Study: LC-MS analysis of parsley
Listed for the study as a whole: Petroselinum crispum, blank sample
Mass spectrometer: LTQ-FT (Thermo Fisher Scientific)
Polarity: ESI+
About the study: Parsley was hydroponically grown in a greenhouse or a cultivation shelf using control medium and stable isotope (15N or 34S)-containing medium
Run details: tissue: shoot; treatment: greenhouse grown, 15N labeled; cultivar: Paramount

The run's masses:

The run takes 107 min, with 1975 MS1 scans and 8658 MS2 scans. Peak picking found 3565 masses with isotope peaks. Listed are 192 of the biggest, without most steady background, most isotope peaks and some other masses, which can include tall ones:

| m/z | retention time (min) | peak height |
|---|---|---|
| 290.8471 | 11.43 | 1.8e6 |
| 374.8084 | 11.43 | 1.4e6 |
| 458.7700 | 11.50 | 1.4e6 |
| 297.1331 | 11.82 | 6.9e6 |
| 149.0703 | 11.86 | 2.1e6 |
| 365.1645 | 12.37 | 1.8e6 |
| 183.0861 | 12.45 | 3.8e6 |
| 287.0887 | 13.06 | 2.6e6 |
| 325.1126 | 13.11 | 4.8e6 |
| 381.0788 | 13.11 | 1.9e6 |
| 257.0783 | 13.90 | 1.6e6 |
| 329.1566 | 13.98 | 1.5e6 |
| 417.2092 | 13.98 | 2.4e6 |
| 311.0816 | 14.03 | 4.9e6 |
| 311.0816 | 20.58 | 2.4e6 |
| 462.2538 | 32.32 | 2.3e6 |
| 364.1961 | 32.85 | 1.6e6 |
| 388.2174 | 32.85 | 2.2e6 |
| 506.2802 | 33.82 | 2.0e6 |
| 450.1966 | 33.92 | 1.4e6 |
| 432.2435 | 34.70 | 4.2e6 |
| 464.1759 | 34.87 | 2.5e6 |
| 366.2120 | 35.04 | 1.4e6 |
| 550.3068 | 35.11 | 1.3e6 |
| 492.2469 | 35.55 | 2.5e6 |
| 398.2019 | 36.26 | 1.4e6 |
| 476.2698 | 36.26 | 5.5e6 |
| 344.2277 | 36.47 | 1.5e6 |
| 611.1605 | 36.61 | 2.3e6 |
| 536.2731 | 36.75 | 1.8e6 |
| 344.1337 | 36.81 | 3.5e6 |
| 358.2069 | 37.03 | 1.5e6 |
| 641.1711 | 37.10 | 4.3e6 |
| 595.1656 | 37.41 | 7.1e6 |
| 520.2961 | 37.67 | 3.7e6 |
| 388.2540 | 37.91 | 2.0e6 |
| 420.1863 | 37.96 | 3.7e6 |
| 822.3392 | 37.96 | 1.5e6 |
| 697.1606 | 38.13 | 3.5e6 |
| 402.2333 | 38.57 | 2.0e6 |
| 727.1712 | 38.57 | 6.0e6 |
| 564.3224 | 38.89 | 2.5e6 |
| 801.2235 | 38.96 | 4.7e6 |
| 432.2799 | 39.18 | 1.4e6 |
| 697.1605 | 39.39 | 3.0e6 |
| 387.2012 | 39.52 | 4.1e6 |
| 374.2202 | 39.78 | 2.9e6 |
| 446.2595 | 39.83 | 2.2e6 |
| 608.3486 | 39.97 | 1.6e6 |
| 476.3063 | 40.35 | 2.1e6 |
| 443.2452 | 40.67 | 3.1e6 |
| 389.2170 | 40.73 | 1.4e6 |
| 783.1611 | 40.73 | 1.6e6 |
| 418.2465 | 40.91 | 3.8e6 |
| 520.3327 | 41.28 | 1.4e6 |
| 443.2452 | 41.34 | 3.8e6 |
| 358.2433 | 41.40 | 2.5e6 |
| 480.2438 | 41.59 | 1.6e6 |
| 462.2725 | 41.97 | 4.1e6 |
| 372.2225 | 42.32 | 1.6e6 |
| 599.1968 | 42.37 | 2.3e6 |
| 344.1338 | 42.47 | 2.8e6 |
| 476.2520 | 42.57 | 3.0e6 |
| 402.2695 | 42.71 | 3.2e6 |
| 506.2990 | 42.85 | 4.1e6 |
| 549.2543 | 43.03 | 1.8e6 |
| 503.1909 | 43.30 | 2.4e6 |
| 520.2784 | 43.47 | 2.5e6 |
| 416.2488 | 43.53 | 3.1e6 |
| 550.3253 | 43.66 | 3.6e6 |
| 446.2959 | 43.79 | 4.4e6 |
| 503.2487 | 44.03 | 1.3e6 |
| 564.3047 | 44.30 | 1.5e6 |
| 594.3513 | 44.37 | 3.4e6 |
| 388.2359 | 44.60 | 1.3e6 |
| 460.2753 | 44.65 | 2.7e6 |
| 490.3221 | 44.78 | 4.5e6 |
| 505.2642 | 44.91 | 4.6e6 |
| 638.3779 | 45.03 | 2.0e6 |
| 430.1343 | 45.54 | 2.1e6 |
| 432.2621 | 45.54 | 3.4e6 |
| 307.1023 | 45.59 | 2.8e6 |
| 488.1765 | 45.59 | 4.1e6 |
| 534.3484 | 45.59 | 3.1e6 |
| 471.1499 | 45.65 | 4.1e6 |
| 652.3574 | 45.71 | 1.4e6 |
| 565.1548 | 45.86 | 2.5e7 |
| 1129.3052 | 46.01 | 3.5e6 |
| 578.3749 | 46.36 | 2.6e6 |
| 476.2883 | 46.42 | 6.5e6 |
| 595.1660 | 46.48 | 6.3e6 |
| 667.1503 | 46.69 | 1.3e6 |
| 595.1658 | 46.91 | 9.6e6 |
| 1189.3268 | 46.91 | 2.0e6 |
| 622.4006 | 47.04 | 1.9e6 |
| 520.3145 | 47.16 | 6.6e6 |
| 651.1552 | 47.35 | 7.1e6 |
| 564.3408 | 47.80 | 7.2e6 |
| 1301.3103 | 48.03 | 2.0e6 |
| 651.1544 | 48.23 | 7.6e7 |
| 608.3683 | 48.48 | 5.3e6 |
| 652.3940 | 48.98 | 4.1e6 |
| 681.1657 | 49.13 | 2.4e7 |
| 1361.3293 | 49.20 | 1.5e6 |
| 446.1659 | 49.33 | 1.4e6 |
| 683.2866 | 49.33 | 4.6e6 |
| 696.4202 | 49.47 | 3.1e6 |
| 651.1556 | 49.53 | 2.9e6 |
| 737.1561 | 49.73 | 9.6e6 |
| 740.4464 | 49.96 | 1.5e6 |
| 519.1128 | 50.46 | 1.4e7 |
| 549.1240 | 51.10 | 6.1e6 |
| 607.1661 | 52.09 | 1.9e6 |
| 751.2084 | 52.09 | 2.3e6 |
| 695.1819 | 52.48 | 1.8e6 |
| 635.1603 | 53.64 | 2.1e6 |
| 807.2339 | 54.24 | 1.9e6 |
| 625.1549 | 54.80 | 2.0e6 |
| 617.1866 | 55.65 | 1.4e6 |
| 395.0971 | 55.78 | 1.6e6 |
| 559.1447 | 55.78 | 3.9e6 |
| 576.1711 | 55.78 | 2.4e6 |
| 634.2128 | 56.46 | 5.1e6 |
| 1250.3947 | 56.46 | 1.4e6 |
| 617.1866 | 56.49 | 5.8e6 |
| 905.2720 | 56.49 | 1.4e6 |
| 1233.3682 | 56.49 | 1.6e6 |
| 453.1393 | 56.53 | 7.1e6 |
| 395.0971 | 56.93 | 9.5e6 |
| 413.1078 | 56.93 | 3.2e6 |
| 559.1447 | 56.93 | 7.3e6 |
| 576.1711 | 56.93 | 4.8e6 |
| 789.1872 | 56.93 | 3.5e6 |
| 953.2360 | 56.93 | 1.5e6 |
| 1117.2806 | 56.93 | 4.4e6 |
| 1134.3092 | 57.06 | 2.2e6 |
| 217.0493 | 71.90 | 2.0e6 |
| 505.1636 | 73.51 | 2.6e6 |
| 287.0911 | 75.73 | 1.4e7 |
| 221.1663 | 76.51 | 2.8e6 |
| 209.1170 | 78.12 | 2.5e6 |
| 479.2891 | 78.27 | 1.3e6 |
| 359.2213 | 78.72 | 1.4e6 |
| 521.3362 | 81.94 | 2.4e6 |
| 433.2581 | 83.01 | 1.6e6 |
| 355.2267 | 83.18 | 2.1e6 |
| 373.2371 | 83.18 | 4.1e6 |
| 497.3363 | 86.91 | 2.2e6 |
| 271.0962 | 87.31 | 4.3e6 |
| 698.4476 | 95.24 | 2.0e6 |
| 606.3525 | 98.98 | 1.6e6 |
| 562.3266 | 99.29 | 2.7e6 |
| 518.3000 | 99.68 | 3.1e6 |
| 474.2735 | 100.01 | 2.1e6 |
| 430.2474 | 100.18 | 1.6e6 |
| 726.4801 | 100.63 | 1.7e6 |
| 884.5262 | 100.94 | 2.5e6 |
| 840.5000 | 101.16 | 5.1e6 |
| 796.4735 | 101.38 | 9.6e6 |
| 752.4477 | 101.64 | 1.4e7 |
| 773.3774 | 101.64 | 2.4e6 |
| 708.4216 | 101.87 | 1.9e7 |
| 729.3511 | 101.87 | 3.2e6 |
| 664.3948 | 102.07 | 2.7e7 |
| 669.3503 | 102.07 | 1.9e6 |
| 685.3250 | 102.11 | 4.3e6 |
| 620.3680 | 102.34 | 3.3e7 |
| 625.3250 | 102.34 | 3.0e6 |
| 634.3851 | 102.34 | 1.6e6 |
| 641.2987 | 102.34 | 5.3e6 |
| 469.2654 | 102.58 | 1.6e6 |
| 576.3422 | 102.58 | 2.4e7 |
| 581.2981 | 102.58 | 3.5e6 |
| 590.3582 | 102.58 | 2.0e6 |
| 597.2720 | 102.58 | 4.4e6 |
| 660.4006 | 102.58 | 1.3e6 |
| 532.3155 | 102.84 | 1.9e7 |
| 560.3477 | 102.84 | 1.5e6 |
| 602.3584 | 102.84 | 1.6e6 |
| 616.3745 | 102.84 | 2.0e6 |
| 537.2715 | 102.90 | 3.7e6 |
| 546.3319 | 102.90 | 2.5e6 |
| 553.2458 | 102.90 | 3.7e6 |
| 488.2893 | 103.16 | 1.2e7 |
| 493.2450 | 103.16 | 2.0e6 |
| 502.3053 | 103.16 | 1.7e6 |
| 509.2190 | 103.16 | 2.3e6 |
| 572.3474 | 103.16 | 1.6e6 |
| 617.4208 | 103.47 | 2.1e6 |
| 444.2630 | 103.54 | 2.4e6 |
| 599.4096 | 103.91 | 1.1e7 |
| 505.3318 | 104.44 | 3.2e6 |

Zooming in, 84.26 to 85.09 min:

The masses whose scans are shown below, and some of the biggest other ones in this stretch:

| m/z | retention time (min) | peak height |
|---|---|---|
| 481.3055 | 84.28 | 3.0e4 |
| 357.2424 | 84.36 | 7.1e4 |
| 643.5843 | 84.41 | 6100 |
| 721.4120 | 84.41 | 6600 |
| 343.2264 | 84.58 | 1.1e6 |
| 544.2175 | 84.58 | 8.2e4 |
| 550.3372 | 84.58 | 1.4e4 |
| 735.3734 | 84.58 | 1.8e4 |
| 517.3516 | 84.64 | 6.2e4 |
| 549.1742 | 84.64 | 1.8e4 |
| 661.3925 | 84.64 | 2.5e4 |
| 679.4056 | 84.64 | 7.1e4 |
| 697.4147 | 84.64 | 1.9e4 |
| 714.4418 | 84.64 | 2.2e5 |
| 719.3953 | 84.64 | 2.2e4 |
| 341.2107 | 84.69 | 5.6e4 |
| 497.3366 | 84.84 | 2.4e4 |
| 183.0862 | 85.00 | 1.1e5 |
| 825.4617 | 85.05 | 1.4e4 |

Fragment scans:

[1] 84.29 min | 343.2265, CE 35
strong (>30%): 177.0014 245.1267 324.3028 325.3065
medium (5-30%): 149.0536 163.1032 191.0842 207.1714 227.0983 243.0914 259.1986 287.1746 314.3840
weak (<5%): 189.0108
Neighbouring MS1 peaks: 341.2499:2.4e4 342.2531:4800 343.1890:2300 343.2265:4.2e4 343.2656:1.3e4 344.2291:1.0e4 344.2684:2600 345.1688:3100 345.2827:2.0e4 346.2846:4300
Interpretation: Best ion formula, uncertain: C22H31O3+. A better scan would help confirm this. Much of the strong signal is not assigned to this ion.

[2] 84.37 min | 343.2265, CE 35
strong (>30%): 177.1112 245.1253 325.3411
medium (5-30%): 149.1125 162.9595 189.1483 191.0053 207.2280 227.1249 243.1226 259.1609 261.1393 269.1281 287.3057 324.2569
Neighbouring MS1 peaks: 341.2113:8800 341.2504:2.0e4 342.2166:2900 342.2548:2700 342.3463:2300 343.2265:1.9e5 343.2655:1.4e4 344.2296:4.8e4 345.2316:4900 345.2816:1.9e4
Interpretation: Best ion formula, uncertain: C22H31O3+. A better scan would help confirm this. Much of the strong signal is not assigned to this ion.

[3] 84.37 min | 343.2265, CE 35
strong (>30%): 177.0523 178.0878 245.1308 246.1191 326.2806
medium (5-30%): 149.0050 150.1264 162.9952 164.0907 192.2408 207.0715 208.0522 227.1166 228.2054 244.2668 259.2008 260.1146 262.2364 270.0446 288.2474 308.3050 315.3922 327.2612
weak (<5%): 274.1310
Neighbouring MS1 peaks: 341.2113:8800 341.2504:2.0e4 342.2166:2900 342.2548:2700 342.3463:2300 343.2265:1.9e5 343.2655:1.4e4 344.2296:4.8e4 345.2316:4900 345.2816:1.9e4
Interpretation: Best ion formula, uncertain: C22H31O3+. A better scan would help confirm this. Much of the strong signal is not assigned to this ion.

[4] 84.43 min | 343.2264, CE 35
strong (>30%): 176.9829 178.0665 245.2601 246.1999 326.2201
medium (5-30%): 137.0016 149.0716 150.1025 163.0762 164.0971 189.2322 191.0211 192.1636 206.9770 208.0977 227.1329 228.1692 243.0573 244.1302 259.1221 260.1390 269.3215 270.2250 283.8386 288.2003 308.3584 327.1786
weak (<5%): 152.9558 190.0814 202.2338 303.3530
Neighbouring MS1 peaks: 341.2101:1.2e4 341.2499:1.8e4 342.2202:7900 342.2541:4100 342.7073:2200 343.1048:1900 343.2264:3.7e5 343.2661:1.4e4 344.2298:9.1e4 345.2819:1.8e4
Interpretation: Best ion formula, uncertain: C22H31O3+. Much of the strong signal is not assigned to this ion.

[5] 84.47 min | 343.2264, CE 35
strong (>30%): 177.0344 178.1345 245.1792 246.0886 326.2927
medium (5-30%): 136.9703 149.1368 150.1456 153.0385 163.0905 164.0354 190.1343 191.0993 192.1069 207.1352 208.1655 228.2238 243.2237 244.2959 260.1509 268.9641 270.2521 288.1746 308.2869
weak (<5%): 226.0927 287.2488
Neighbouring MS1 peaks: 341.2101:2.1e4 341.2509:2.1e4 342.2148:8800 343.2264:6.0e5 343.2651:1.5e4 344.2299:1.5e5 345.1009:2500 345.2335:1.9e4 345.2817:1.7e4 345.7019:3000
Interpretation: Best ion formula, uncertain: C22H31O3+. Much of the strong signal is not assigned to this ion.

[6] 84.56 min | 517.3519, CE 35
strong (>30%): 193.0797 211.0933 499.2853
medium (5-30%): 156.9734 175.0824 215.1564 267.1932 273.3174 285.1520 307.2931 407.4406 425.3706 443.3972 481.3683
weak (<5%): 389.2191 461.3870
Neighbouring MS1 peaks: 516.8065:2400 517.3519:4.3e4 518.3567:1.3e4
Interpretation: Best ion formula, uncertain: C31H49O6+. A better scan would help confirm this. Much of the strong signal is not assigned to this ion.

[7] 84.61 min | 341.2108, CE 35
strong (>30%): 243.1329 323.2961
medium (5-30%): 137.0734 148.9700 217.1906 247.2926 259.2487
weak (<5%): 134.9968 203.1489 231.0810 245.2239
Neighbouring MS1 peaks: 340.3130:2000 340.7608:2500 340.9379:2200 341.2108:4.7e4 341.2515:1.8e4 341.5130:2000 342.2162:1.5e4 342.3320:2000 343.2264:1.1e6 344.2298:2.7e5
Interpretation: Best ion formula, uncertain: C22H29O3+. A better scan would help confirm this. Much of the strong signal is not assigned to this ion.

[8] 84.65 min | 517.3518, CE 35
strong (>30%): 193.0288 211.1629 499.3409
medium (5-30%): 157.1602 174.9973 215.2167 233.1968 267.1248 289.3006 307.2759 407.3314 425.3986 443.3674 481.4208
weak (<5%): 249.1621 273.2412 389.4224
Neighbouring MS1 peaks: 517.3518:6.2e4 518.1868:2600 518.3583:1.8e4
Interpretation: Best ion formula, uncertain: C31H49O6+.
Assigned peaks:
  407.3314: C29H43O+
  499.3409: C31H47O5+ (loss of H2O)

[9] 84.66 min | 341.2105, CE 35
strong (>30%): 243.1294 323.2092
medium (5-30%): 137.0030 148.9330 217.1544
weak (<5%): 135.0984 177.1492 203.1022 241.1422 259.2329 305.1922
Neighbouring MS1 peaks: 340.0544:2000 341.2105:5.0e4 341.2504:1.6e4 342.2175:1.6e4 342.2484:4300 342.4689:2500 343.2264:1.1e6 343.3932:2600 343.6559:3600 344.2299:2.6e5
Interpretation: Best ion formula, uncertain: C22H29O3+. A better scan would help confirm this. Much of the strong signal is not assigned to this ion.

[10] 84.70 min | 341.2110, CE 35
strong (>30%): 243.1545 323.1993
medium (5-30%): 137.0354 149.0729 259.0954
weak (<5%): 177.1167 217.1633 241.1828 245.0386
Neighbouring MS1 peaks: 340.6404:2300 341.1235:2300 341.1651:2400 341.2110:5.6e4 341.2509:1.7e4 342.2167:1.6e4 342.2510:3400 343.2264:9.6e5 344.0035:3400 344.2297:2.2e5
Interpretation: Best ion formula, uncertain: C22H29O3+.
Assigned peaks:
  323.1993: C22H27O2+ (loss of H2O)

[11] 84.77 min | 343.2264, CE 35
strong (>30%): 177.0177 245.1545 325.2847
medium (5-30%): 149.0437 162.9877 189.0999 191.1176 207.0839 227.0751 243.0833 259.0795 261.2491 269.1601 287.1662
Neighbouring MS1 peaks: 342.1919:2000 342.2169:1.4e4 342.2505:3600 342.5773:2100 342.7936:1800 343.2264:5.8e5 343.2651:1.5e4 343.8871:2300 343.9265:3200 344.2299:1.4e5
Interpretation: Best ion formula, uncertain: C22H31O3+. Much of the strong signal is not assigned to this ion.

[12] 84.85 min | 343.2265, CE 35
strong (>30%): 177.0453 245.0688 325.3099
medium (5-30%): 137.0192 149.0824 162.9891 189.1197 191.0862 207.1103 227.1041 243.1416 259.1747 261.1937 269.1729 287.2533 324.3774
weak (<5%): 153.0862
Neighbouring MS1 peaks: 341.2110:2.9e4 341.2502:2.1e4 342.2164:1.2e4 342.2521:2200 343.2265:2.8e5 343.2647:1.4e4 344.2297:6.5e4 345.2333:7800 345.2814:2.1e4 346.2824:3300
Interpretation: Best ion formula, uncertain: C22H31O3+. A better scan would help confirm this. Much of the strong signal is not assigned to this ion.

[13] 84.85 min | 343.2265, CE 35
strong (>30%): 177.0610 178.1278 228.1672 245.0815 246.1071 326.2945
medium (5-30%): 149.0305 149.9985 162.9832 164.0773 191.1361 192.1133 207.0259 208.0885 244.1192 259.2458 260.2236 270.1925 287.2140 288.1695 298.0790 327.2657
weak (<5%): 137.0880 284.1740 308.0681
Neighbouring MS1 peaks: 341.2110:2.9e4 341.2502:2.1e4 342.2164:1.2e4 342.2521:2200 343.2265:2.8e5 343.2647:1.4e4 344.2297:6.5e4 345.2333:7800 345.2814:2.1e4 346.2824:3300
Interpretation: Best ion formula, uncertain: C22H31O3+. A better scan would help confirm this. Much of the strong signal is not assigned to this ion.

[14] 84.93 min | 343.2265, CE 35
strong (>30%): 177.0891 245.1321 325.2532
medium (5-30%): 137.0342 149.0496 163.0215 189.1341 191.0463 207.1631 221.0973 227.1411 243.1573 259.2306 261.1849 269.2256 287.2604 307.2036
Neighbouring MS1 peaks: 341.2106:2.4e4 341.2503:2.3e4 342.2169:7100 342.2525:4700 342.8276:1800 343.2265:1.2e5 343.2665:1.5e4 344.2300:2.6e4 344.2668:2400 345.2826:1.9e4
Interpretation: Best ion formula, uncertain: C22H31O3+. Much of the strong signal is not assigned to this ion.

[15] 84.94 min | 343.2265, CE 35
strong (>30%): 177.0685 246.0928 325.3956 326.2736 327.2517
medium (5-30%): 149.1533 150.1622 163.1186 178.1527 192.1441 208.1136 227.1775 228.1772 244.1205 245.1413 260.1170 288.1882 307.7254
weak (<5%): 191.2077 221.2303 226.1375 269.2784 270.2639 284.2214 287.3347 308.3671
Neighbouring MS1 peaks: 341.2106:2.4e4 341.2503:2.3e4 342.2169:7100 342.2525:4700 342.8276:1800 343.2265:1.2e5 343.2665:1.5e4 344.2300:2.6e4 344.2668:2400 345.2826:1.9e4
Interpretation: Best ion formula, uncertain: C22H31O3+. A better scan would help confirm this. Much of the strong signal is not assigned to this ion.

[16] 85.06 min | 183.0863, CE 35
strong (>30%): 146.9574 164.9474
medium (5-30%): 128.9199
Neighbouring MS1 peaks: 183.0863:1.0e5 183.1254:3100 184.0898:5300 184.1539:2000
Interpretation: Best ion formula, uncertain: C6H15O6+. Much of the strong signal is not assigned to this ion.

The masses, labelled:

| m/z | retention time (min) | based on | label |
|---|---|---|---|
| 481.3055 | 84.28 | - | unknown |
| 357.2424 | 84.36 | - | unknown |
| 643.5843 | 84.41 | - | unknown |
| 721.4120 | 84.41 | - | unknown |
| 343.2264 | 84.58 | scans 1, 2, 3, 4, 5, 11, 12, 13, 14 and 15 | tentatively C22H31O3+ (the spectrum may be mixed) |
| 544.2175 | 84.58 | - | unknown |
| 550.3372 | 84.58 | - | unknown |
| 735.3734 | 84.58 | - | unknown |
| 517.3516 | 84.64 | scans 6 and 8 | tentatively C31H49O6+ (the spectrum may be mixed) |
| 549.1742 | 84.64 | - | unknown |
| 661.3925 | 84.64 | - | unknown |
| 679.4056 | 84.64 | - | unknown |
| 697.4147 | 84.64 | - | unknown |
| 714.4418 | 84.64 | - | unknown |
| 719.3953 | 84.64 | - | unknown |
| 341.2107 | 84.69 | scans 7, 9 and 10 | tentatively C22H29O3+ (the spectrum may be mixed) |
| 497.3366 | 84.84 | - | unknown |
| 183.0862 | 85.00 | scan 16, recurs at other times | tentatively C6H15O6+ (the spectrum may be mixed) (perhaps background, or a peak's tail) |
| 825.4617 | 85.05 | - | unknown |